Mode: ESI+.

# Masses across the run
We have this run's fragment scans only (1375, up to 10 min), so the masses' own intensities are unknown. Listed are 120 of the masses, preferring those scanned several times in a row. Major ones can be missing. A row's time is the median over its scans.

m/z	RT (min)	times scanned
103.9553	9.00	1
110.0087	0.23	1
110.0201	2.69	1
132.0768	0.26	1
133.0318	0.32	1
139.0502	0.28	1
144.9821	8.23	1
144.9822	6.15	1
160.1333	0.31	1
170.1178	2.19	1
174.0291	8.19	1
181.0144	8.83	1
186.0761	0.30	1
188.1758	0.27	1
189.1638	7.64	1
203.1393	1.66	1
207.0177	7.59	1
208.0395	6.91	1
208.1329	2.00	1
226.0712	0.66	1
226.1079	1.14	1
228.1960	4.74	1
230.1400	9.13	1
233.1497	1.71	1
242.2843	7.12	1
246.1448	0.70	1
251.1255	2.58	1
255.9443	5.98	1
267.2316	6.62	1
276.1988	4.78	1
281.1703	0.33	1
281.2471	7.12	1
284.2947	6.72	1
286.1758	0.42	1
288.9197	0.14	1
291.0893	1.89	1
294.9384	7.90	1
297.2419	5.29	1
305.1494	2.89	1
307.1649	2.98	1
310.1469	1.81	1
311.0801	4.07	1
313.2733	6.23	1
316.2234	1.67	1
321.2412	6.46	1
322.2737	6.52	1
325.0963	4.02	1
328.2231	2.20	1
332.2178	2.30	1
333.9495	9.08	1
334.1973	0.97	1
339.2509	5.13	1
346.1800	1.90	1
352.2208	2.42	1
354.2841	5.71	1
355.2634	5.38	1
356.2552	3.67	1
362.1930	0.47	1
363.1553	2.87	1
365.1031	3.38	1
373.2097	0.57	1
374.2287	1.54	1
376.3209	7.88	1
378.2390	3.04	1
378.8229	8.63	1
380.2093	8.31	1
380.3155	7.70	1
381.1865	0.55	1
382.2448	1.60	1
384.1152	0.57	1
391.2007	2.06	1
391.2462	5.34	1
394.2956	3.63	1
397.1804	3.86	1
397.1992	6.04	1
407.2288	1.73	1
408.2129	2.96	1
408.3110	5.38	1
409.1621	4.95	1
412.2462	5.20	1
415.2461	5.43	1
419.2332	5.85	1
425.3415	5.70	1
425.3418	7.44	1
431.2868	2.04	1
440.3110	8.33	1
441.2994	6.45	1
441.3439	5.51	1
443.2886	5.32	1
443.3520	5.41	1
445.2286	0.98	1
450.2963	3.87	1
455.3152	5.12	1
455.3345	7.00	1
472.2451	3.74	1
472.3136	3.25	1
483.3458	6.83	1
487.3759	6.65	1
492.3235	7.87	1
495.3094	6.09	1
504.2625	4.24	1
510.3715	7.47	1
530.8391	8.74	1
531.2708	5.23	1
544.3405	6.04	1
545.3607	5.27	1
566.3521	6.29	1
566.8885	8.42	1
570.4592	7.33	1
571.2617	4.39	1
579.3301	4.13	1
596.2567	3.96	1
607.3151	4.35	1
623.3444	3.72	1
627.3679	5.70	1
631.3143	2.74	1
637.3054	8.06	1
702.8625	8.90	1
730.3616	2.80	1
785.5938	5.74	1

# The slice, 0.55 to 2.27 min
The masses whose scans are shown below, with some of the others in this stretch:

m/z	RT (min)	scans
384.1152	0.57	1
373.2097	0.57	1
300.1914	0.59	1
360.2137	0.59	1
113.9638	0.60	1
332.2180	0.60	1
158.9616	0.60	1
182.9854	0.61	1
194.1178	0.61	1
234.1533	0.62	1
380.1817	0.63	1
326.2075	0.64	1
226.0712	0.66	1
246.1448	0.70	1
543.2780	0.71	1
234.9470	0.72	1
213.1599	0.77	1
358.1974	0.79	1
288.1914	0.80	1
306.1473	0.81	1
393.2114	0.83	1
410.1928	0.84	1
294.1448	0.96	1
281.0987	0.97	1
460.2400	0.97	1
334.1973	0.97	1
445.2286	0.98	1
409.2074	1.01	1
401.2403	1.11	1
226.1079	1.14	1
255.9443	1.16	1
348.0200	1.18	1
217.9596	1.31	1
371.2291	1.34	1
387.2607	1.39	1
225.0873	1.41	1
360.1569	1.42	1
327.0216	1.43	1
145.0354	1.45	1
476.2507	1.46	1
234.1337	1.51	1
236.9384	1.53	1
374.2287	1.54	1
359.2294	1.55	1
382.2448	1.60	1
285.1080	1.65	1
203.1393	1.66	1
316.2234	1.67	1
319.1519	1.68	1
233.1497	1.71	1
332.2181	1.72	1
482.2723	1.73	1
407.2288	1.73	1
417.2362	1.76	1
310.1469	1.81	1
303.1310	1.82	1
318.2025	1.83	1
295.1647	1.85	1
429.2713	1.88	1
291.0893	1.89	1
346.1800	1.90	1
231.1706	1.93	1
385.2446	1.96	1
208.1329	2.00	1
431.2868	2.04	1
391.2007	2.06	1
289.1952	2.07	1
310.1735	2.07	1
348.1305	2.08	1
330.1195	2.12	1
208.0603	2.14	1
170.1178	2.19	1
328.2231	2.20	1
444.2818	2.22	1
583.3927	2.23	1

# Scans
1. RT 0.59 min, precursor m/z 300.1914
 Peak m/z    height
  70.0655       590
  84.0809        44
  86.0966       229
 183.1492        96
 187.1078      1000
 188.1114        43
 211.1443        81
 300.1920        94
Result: Ion C14H26N3O4+, likely [M+H]+ of C14H25N3O4; structure open. Class: Carboxylic acids and derivatives.
Peak assignments:
  m/z 70.0655 C4H8N+
  m/z 84.0809 C5H10N+
  m/z 86.0966 C5H12N+
  m/z 183.1492 C10H19N2O+ (loss of C4H7NO3)
  m/z 187.1078 C8H15N2O3+ (loss of C6H11NO)
  m/z 211.1443 C11H19N2O2+ (loss of C3H7NO2)
  m/z 300.1920 C14H26N3O4+ (precursor)
Chance of each structure for C14H25N3O4 [M+H]+:
  0.16 Ile-Pro-Ala, CCC(C)C(N)C(=O)N1CCCC1C(=O)NC(C)C(=O)O
  0.11 Leu-Pro-Ala, CC(C)CC(N)C(=O)N1CCCC1C(=O)NC(C)C(=O)O
  0.73 other

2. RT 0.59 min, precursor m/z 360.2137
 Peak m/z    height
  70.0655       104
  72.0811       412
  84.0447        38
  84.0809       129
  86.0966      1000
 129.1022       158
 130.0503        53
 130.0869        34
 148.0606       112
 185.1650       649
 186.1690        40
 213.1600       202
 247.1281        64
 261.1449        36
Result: Ion C16H30N3O6+, likely [M+H]+ of C16H29N3O6; structure open. Class: Polypeptides.
Peak assignments:
  m/z 70.0655 C4H8N+
  m/z 72.0811 C4H10N+
  m/z 84.0809 C5H10N+
  m/z 86.0966 C5H12N+
  m/z 129.1022 C6H13N2O+
  m/z 130.0503 C5H8NO3+
  m/z 148.0606 C5H10NO4+
  m/z 185.1650 C10H21N2O+ (loss of C6H9NO5)
  m/z 213.1600 C11H21N2O2+ (loss of C5H9NO4)
  m/z 247.1281 C10H19N2O5+ (loss of C6H11NO)
Chance of each structure for C16H29N3O6 [M+H]+:
  0.06 Val-Ile-Glu, CCC(C)C(NC(=O)C(N)C(C)C)C(=O)NC(CCC(=O)O)C(=O)O
  0.04 Leu-Val-Glu, CC(C)CC(N)C(=O)NC(C(=O)NC(CCC(=O)O)C(=O)O)C(C)C
  0.04 Ile-Val-Glu, CCC(C)C(N)C(=O)NC(C(=O)NC(CCC(=O)O)C(=O)O)C(C)C
  0.86 other

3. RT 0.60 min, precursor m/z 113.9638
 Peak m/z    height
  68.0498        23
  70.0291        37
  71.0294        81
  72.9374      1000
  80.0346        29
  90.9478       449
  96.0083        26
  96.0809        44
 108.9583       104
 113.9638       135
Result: Likely iron adduct ion: FeC2H4NO+.

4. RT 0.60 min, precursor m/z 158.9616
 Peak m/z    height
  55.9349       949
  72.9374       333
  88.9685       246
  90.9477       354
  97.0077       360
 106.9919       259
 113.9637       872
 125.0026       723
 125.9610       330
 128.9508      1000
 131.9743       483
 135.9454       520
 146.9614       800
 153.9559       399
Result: Likely salt cluster ion.

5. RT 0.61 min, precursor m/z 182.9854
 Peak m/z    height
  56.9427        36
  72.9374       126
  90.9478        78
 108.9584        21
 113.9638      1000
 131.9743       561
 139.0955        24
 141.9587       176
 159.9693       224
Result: Likely inorganic or metal-containing ion.

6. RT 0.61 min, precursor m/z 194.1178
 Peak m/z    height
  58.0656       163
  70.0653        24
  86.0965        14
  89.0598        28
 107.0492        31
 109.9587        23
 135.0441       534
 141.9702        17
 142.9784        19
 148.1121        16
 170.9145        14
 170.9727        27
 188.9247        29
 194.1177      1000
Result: Tentatively (4-carboxyphenyl)methyl-trimethylazanium, C[N+](C)(C)Cc1ccc(C(=O)O)cc1 (C11H16NO2, [M]+).
Peak assignments:
  m/z 58.0656 C3H8N+ (loss of C8H8O2)
  m/z 70.0653 C4H8N+ (loss of C7H8O2)
  m/z 107.0492 C7H7O+ (loss of C4H9NO)
  m/z 135.0441 C8H7O2+ (loss of C3H9N)
  m/z 194.1177 C11H16NO2+ (precursor)
Chance of each structure for C11H16NO2 [M]+:
  0.56 (4-carboxyphenyl)methyl-trimethylazanium, C[N+](C)(C)Cc1ccc(C(=O)O)cc1
  0.06 (3-carboxyphenyl)methyl-trimethylazanium, C[N+](C)(C)Cc1cccc(C(=O)O)c1
  0.38 other

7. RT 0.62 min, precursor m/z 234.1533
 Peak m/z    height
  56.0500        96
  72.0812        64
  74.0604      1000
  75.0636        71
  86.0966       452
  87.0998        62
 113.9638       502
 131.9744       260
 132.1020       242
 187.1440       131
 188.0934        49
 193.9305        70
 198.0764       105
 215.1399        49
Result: Ion C10H21N2O4+, likely [M+H]+ of C10H20N2O4; structure open. Class: Carboxylic acids and derivatives. What was isolated is the M+1 isotope of that ion.

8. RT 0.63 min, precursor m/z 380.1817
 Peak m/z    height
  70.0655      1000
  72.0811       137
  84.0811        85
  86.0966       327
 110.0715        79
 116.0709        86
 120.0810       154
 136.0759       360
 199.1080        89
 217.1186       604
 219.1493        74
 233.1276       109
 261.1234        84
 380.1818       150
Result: Ion C18H26N3O6+, likely [M+H]+ of C18H25N3O6; structure open.
Peak assignments:
  m/z 70.0655 C4H8N+
  m/z 72.0811 C4H10N+
  m/z 84.0811 C5H10N+
  m/z 86.0966 C5H12N+
  m/z 110.0715 C5H8N3+
  m/z 116.0709 C5H10NO2+
  m/z 120.0810 C8H10N+
  m/z 136.0759 C8H10NO+
  m/z 199.1080 C9H15N2O3+ (loss of C9H11NO3)
  m/z 217.1186 C9H17N2O4+ (loss of C9H9NO2)
  m/z 219.1493 C13H19N2O+ (loss of C5H7NO5)
  m/z 233.1276 C13H17N2O2+ (loss of C5H9NO4)
  m/z 261.1234 C14H17N2O3+ (loss of C4H9NO3)
  m/z 380.1818 C18H26N3O6+ (precursor)
Chance of each structure for C18H25N3O6 [M+H]+:
  0.49 Tyr-Pro-Thr, CC(O)C(NC(=O)C1CCCN1C(=O)C(N)Cc1ccc(O)cc1)C(=O)O
  0.04 Thr-Pro-Tyr, CC(O)C(N)C(=O)N1CCCC1C(=O)NC(Cc1ccc(O)cc1)C(=O)O
  0.47 other

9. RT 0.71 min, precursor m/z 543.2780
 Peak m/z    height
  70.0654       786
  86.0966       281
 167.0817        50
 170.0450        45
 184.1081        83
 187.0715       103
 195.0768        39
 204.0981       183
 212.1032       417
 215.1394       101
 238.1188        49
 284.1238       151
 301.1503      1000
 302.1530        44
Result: Ion C23H39N6O9+, likely [M+H]+ of C23H38N6O9; structure open.
Peak assignments:
  m/z 70.0654 C4H8N+
  m/z 86.0966 C5H12N+
  m/z 167.0817 C8H11N2O2+
  m/z 170.0450 C7H8NO4+
  m/z 184.1081 C8H14N3O2+
  m/z 187.0715 C7H11N2O4+
  m/z 204.0981 C7H14N3O4+
  m/z 212.1032 C9H14N3O3+
  m/z 215.1394 C10H19N2O3+
  m/z 238.1188 C11H16N3O3+
  m/z 284.1238 C12H18N3O5+

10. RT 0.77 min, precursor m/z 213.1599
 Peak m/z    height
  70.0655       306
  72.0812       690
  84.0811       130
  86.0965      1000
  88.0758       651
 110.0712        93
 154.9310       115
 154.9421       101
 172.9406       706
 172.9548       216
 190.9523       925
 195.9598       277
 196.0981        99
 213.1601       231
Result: The ion is C11H21N2O2+. Class: Carboxylic acids and derivatives.
Peak assignments:
  m/z 70.0655 C4H8N+ (loss of C7H13NO2)
  m/z 72.0812 C4H10N+ (loss of C7H11NO2)
  m/z 84.0811 C5H10N+ (loss of C6H11NO2)
  m/z 86.0965 C5H12N+ (loss of C6H9NO2)
  m/z 88.0758 C4H10NO+ (loss of C7H11NO)
  m/z 213.1601 C11H21N2O2+ (precursor)

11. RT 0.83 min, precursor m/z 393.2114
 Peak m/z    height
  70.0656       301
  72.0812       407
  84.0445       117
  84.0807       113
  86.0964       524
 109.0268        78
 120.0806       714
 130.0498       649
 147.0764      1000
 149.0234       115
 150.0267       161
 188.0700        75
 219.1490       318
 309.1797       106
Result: Small ions: 147.0764 C5H11N2O3+, 130.0498 C5H8NO3+, 120.0806 C8H10N+, 86.0964 C5H12N+, 84.0807 C5H10N+, 84.0445 C4H6NO+, 72.0812 C4H10N+, 70.0656 C4H8N+.

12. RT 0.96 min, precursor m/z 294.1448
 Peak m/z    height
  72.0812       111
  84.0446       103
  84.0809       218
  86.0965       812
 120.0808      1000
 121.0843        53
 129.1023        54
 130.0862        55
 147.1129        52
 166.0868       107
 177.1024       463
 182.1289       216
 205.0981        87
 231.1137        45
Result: Ion C14H20N3O4+, likely [M+H]+ of C14H19N3O4; structure open.
Peak assignments:
  m/z 72.0812 C4H10N+
  m/z 84.0446 C4H6NO+
  m/z 84.0809 C5H10N+
  m/z 86.0965 C5H12N+
  m/z 120.0808 C8H10N+ (loss of C6H10N2O4)
  m/z 129.1023 C6H13N2O+ (loss of C8H7NO3)
  m/z 130.0862 C6H12NO2+ (loss of C8H8N2O2)
  m/z 147.1129 C6H15N2O2+ (loss of C8H5NO2)
  m/z 166.0868 C9H12NO2+ (loss of C5H8N2O2)
  m/z 177.1024 C10H13N2O+ (loss of C4H7NO3)
  m/z 182.1289 C9H16N3O+ (loss of C5H4O3)
  m/z 205.0981 C11H13N2O2+ (loss of C3H7NO2)
  m/z 231.1137 C13H15N2O2+ (loss of CH5NO2)

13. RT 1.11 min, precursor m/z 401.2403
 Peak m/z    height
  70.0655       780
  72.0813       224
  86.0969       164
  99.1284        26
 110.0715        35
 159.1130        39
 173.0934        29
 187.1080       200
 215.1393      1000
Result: Ion C18H33N4O6+, likely [M+H]+ of C18H32N4O6; structure open.
Peak assignments:
  m/z 70.0655 C4H8N+
  m/z 72.0813 C4H10N+
  m/z 86.0969 C5H12N+
  m/z 187.1080 C8H15N2O3+
  m/z 215.1393 C10H19N2O3+ (loss of C8H14N2O3)
Chance of each structure for C18H32N4O6 [M+H]+:
  0.07 CC(C)C(N)C(=O)NC(CO)C(=O)N1CCCC1C(=O)NC(C(=O)O)C(C)C (in silico)
  0.04 CC(C)C(NC(=O)C1CCCN1C(=O)C(NC(=O)C(N)CO)C(C)C)C(=O)O (in silico)
  0.89 other

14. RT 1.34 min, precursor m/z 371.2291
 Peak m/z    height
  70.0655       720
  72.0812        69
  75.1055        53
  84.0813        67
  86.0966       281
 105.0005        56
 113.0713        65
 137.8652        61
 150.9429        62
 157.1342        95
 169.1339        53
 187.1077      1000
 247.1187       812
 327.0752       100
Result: Ion C17H31N4O5+, likely [M+H]+ of C17H30N4O5; structure open. Class: Polypeptides.
Peak assignments:
  m/z 70.0655 C4H8N+
  m/z 72.0812 C4H10N+
  m/z 84.0813 C5H10N+
  m/z 86.0966 C5H12N+
  m/z 113.0713 C5H9N2O+
  m/z 157.1342 C8H17N2O+
  m/z 169.1339 C9H17N2O+
  m/z 187.1077 C8H15N2O3+ (loss of C9H16N2O2)

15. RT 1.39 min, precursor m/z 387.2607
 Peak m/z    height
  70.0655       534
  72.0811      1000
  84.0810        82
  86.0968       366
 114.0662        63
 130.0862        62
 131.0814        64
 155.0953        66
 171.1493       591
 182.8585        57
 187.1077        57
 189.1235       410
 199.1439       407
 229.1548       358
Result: Ion C18H35N4O5+, likely [M+H]+ of C18H34N4O5; structure open. Class: Polypeptides.
Peak assignments:
  m/z 70.0655 C4H8N+
  m/z 72.0811 C4H10N+
  m/z 84.0810 C5H10N+
  m/z 86.0968 C5H12N+
  m/z 114.0662 C4H8N3O+
  m/z 130.0862 C6H12NO2+
  m/z 131.0814 C5H11N2O2+
  m/z 171.1493 C9H19N2O+
  m/z 187.1077 C8H15N2O3+
  m/z 189.1235 C8H17N2O3+ (loss of C10H18N2O2)
  m/z 199.1439 C10H19N2O2+ (loss of C8H16N2O3)
  m/z 229.1548 C11H21N2O3+ (loss of C7H14N2O2)
Chance of each structure for C18H34N4O5 [M+H]+:
  0.14 CC(NC(=O)C(NC(=O)C(NC(=O)C(N)C(C)C)C(C)C)C(C)C)C(=O)O (in silico)
  0.86 other

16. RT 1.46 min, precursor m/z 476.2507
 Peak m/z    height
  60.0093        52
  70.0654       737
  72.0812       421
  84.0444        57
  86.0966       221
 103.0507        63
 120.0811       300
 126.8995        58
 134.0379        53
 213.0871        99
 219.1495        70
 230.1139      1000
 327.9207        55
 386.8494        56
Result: The ion is C23H34N5O6+.
Peak assignments:
  m/z 70.0654 C4H8N+
  m/z 72.0812 C4H10N+
  m/z 84.0444 C4H6NO+
  m/z 86.0966 C5H12N+
  m/z 103.0507 C3H7N2O2+
  m/z 120.0811 C8H10N+
  m/z 213.0871 C9H13N2O4+
  m/z 219.1495 C13H19N2O+
  m/z 230.1139 C9H16N3O4+

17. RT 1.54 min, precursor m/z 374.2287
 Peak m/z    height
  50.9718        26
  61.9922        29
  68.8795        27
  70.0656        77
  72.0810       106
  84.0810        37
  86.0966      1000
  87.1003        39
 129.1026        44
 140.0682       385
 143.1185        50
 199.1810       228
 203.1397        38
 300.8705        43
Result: The ion is C17H32N3O6+.
Peak assignments:
  m/z 70.0656 C4H8N+
  m/z 72.0810 C4H10N+
  m/z 86.0966 C5H12N+
  m/z 129.1026 C6H13N2O+
  m/z 143.1185 C7H15N2O+
  m/z 199.1810 C11H23N2O+ (loss of C6H9NO5)
Chance of each structure for C17H31N3O6 [M+H]+:
  0.19 Leu-Leu-Glu, CC(C)CC(N)C(=O)NC(CC(C)C)C(=O)NC(CCC(=O)O)C(=O)O
  0.13 Ile-Ile-Glu, CCC(C)C(N)C(=O)NC(C(=O)NC(CCC(=O)O)C(=O)O)C(C)CC
  0.11 Leu-Ile-Glu, CCC(C)C(NC(=O)C(N)CC(C)C)C(=O)NC(CCC(=O)O)C(=O)O
  0.05 Ile-Leu-Glu, CCC(C)C(N)C(=O)NC(CC(C)C)C(=O)NC(CCC(=O)O)C(=O)O
  0.52 other

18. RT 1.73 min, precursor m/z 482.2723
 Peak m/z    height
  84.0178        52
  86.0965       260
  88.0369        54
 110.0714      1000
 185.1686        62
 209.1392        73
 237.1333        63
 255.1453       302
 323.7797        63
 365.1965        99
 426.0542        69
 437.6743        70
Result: Ion formula probably C21H36N7O6+.
Peak assignments:
  m/z 86.0965 C5H12N+
  m/z 110.0714 C5H8N3+
  m/z 237.1333 C10H21O6+
  m/z 255.1453 C11H19N4O3+

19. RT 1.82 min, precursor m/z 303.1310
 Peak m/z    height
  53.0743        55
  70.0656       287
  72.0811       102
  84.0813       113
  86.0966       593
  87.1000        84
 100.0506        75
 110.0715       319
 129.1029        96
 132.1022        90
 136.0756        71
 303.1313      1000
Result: Ion C14H20N2NaO4+, likely [M+Na]+ of C14H20N2O4; structure open. Class: Carboxylic acids and derivatives. This ion alone may not settle the call.
Peak assignments:
  m/z 70.0656 C4H8N+
  m/z 72.0811 C4H10N+
  m/z 84.0813 C5H10N+
  m/z 86.0966 C5H12N+
  m/z 129.1029 C6H13N2O+ (loss of C8H7NaO3)
  m/z 132.1022 C6H14NO2+ (loss of C8H6NNaO2)
  m/z 136.0756 C8H10NO+ (loss of C6H10NNaO3)
  m/z 303.1313 C14H20N2NaO4+ (precursor)

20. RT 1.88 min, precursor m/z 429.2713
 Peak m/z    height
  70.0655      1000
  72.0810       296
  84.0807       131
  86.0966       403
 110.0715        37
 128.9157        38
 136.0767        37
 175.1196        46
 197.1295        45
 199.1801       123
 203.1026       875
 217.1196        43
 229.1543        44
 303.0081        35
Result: Ion C20H37N4O6+, likely [M+H]+ of C20H36N4O6; structure open. Class: Polypeptides.
Peak assignments:
  m/z 70.0655 C4H8N+
  m/z 72.0810 C4H10N+
  m/z 84.0807 C5H10N+
  m/z 86.0966 C5H12N+
  m/z 175.1196 C6H15N4O2+
  m/z 197.1295 C10H17N2O2+
  m/z 199.1801 C11H23N2O+
  m/z 203.1026 C8H15N2O4+
  m/z 217.1196 C9H17N2O4+
  m/z 229.1543 C11H21N2O3+

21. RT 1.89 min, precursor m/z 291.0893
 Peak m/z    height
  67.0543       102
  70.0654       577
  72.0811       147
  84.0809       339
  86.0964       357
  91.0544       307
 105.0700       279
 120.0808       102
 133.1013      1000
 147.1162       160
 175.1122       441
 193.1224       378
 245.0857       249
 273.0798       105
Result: Best formula C15H15ClN2O2 as [M+H]+; not identified further.
Peak assignments:
  m/z 67.0543 C5H7+
  m/z 70.0654 C4H8N+
  m/z 72.0811 C4H10N+
  m/z 84.0809 C5H10N+
  m/z 86.0964 C5H12N+
  m/z 91.0544 C7H7+
  m/z 105.0700 C8H9+ (loss of C7H7ClN2O2)
  m/z 120.0808 C8H10N+ (loss of C7H6ClNO2)
  m/z 133.1013 C10H13+ (loss of C5H3ClN2O2)
  m/z 147.1162 C11H15+ (loss of C4HClN2O2)
  m/z 175.1122 C12H15O+ (loss of C3HClN2O)
  m/z 273.0798 C15H14ClN2O+ (loss of H2O)

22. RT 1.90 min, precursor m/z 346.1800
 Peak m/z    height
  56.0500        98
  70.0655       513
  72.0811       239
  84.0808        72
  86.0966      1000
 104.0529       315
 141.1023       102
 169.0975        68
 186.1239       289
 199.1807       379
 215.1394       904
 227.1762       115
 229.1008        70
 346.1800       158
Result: Ion C15H28N3O4S+, likely [M+H]+ of C15H27N3O4S; structure open.
Peak assignments:
  m/z 56.0500 C3H6N+
  m/z 70.0655 C4H8N+
  m/z 72.0811 C4H10N+
  m/z 84.0808 C5H10N+
  m/z 86.0966 C5H12N+
  m/z 104.0529 C4H10NS+
  m/z 141.1023 C7H13N2O+
  m/z 169.0975 C8H13N2O2+ (loss of C7H15NO2S)
  m/z 186.1239 C8H16N3O2+ (loss of C7H12O2S)
  m/z 199.1807 C11H23N2O+ (loss of C4H5NO3S)
  m/z 215.1394 C10H19N2O3+ (loss of C5H9NOS)
  m/z 227.1762 C12H23N2O2+ (loss of C3H5NO2S)
  m/z 229.1008 C10H17N2O2S+ (loss of C5H11NO2)
  m/z 346.1800 C15H28N3O4S+ (precursor)
Chance of each structure for C15H27N3O4S [M+H]+:
  0.32 Met-Pro-Val, CSCCC(N)C(=O)N1CCCC1C(=O)NC(C(=O)O)C(C)C
  0.68 other

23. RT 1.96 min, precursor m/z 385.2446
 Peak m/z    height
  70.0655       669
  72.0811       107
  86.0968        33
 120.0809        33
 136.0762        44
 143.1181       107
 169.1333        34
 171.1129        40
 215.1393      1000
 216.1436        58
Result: Ion C18H33N4O5+, likely [M+H]+ of C18H32N4O5; structure open. Class: Polypeptides.
Peak assignments:
  m/z 70.0655 C4H8N+
  m/z 72.0811 C4H10N+
  m/z 136.0762 C8H10NO+
  m/z 143.1181 C7H15N2O+
  m/z 215.1393 C10H19N2O3+ (loss of C8H14N2O2)
Chance of each structure for C18H32N4O5 [M+H]+:
  0.13 CCC(C)C(NC(=O)CN)C(=O)N1CCCC1C(=O)NC(C(=O)O)C(C)C (in silico)
  0.05 CC(C)CC(NC(=O)CN)C(=O)N1CCCC1C(=O)NC(C(=O)O)C(C)C (in silico)
  0.82 other

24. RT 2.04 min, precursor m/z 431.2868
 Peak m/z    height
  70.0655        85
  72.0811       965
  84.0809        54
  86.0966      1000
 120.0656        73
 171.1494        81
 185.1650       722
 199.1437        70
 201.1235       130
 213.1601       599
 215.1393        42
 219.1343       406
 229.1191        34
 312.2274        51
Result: Ion C20H39N4O6+, likely [M+H]+ of C20H38N4O6; structure open. Class: Polypeptides.
Peak assignments:
  m/z 70.0655 C4H8N+
  m/z 72.0811 C4H10N+
  m/z 84.0809 C5H10N+
  m/z 86.0966 C5H12N+
  m/z 120.0656 C4H10NO3+
  m/z 171.1494 C9H19N2O+
  m/z 185.1650 C10H21N2O+
  m/z 199.1437 C10H19N2O2+
  m/z 201.1235 C9H17N2O3+
  m/z 213.1601 C11H21N2O2+
  m/z 215.1393 C10H19N2O3+
  m/z 219.1343 C9H19N2O4+
  m/z 312.2274 C16H30N3O3+ (loss of C4H9NO3)

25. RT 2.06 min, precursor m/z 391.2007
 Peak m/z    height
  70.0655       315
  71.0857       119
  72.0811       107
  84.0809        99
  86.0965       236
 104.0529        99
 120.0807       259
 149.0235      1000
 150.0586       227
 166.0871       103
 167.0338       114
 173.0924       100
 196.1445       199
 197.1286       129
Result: Tentatively Gln-Leu-Met, CSCCC(NC(=O)C(CC(C)C)NC(=O)C(N)CCC(N)=O)C(=O)O or a related isomer (C16H30N4O5S, [M+H]+). Class: Polypeptides.
Peak assignments:
  m/z 70.0655 C4H8N+
  m/z 71.0857 C5H11+
  m/z 72.0811 C4H10N+
  m/z 84.0809 C5H10N+
  m/z 86.0965 C5H12N+
  m/z 104.0529 C4H10NS+
  m/z 120.0807 C8H10N+
  m/z 149.0235 C8H5O3+
  m/z 150.0586 C5H12NO2S+
  m/z 166.0871 C9H12NO2+
  m/z 167.0338 C8H7O4+
  m/z 173.0924 C7H13N2O3+
  m/z 196.1445 C10H18N3O+ (loss of C6H13NO4S)
  m/z 197.1286 C10H17N2O2+ (loss of C6H14N2O3S)
Chance of each structure for C16H30N4O5S [M+H]+:
  0.17 Gln-Leu-Met, CSCCC(NC(=O)C(CC(C)C)NC(=O)C(N)CCC(N)=O)C(=O)O
  0.14 Gln-Ile-Met, CCC(C)C(NC(=O)C(N)CCC(N)=O)C(=O)NC(CCSC)C(=O)O
  0.69 other

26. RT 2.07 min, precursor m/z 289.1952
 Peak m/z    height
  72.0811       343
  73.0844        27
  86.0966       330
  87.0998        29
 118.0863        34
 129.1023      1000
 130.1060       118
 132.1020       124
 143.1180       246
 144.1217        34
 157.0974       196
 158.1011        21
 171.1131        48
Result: Ion formula probably C13H26N3O4+. What was isolated is the M+1 isotope of that ion.

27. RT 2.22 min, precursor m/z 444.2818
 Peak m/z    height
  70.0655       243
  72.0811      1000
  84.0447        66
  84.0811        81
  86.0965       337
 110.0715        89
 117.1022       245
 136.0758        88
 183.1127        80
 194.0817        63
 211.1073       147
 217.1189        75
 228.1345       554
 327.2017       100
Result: Ion C20H38N5O6+, likely [M+H]+ of C20H37N5O6; structure open.
Peak assignments:
  m/z 70.0655 C4H8N+
  m/z 72.0811 C4H10N+
  m/z 84.0447 C4H6NO+
  m/z 84.0811 C5H10N+
  m/z 86.0965 C5H12N+
  m/z 110.0715 C5H8N3+
  m/z 117.1022 C5H13N2O+
  m/z 136.0758 C8H10NO+
  m/z 183.1127 C9H15N2O2+
  m/z 194.0817 C10H12NO3+
  m/z 211.1073 C10H15N2O3+
  m/z 217.1189 C9H17N2O4+
  m/z 228.1345 C10H18N3O3+
  m/z 327.2017 C15H27N4O4+ (loss of C5H11NO2)

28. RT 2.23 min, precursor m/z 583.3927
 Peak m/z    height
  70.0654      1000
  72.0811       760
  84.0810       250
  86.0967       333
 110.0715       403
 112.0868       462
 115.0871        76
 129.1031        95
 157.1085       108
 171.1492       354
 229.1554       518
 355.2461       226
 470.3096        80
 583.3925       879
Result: Ion C27H51N8O6+, likely [M+H]+ of C27H50N8O6; structure open.
Peak assignments:
  m/z 70.0654 C4H8N+
  m/z 72.0811 C4H10N+
  m/z 84.0810 C5H10N+
  m/z 86.0967 C5H12N+
  m/z 110.0715 C5H8N3+
  m/z 112.0868 C5H10N3+
  m/z 115.0871 C5H11N2O+
  m/z 129.1031 C6H13N2O+
  m/z 157.1085 C6H13N4O+
  m/z 171.1492 C9H19N2O+
  m/z 229.1554 C11H21N2O3+
  m/z 355.2461 C16H31N6O3+
  m/z 470.3096 C21H40N7O5+ (loss of C6H11NO)
  m/z 583.3925 C27H51N8O6+ (precursor)

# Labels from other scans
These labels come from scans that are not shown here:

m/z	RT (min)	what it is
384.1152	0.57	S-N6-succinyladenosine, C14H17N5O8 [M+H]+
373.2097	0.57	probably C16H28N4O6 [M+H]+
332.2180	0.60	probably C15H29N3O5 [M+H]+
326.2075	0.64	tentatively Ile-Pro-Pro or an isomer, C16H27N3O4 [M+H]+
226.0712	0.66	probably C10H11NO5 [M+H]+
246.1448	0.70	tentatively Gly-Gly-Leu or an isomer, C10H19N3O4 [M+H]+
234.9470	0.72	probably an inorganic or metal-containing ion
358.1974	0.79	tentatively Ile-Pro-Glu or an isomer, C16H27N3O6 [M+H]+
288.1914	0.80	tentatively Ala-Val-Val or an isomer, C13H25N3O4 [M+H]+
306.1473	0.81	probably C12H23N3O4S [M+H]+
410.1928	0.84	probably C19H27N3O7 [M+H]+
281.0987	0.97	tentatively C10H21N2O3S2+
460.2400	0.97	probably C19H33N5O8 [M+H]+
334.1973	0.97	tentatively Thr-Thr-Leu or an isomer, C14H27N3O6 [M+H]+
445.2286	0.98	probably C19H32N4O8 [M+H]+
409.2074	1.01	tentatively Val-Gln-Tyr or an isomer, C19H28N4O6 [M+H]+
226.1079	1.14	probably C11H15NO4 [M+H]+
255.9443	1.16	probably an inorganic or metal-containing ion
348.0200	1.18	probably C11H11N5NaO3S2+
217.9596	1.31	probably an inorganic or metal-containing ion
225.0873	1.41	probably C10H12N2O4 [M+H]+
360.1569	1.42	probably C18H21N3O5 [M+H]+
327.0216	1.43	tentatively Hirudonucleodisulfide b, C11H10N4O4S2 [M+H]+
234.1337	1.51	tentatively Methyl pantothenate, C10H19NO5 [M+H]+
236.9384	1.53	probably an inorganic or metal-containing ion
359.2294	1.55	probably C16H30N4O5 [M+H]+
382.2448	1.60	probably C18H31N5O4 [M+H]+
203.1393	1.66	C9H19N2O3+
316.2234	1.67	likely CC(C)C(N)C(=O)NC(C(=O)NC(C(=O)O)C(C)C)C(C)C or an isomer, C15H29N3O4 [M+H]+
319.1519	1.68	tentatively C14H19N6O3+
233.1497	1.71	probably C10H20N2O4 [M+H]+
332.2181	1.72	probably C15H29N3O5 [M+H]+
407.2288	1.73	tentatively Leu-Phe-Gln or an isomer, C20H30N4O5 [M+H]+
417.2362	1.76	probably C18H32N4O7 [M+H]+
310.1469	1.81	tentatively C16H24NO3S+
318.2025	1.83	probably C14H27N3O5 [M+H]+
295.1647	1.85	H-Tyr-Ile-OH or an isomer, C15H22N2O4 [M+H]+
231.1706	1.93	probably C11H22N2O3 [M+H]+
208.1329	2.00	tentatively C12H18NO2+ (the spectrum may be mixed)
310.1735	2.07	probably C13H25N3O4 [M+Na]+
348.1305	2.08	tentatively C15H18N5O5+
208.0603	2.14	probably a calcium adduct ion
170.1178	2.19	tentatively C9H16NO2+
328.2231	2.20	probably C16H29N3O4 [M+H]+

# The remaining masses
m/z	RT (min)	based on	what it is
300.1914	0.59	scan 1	probably C14H25N3O4 [M+H]+
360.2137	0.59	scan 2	probably C16H29N3O6 [M+H]+
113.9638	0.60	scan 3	probably an iron adduct ion
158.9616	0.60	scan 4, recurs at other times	probably a salt cluster ion (perhaps background, or a peak's tail)
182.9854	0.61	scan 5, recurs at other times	probably an inorganic or metal-containing ion (perhaps background, or a peak's tail)
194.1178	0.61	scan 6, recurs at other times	tentatively (4-carboxyphenyl)methyl-trimethylazanium, C11H16NO2 [M]+, usually a lab contaminant (perhaps background, or a peak's tail)
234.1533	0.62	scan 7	perhaps an isotope peak of C10H21N2O4+
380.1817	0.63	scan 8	probably C18H25N3O6 [M+H]+
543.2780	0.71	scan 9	probably C23H38N6O9 [M+H]+
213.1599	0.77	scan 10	C11H21N2O2+
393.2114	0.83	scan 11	not assigned
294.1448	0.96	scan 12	probably C14H19N3O4 [M+H]+
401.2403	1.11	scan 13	probably C18H32N4O6 [M+H]+
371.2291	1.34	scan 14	probably C17H30N4O5 [M+H]+
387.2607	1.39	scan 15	probably C18H34N4O5 [M+H]+
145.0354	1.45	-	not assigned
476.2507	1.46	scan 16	C23H34N5O6+
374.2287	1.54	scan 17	C17H32N3O6+
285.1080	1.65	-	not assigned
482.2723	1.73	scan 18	tentatively C21H36N7O6+
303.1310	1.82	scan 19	probably C14H20N2O4 [M+Na]+
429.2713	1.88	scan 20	probably C20H36N4O6 [M+H]+
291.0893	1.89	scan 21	probably C15H15ClN2O2 [M+H]+
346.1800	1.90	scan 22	probably C15H27N3O4S [M+H]+
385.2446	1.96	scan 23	probably C18H32N4O5 [M+H]+
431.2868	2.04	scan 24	probably C20H38N4O6 [M+H]+
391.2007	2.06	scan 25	tentatively Gln-Leu-Met or an isomer, C16H30N4O5S [M+H]+
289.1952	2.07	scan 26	perhaps an isotope peak of C13H26N3O4+
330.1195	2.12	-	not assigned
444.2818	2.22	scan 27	probably C20H37N5O6 [M+H]+
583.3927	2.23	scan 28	probably C27H50N8O6 [M+H]+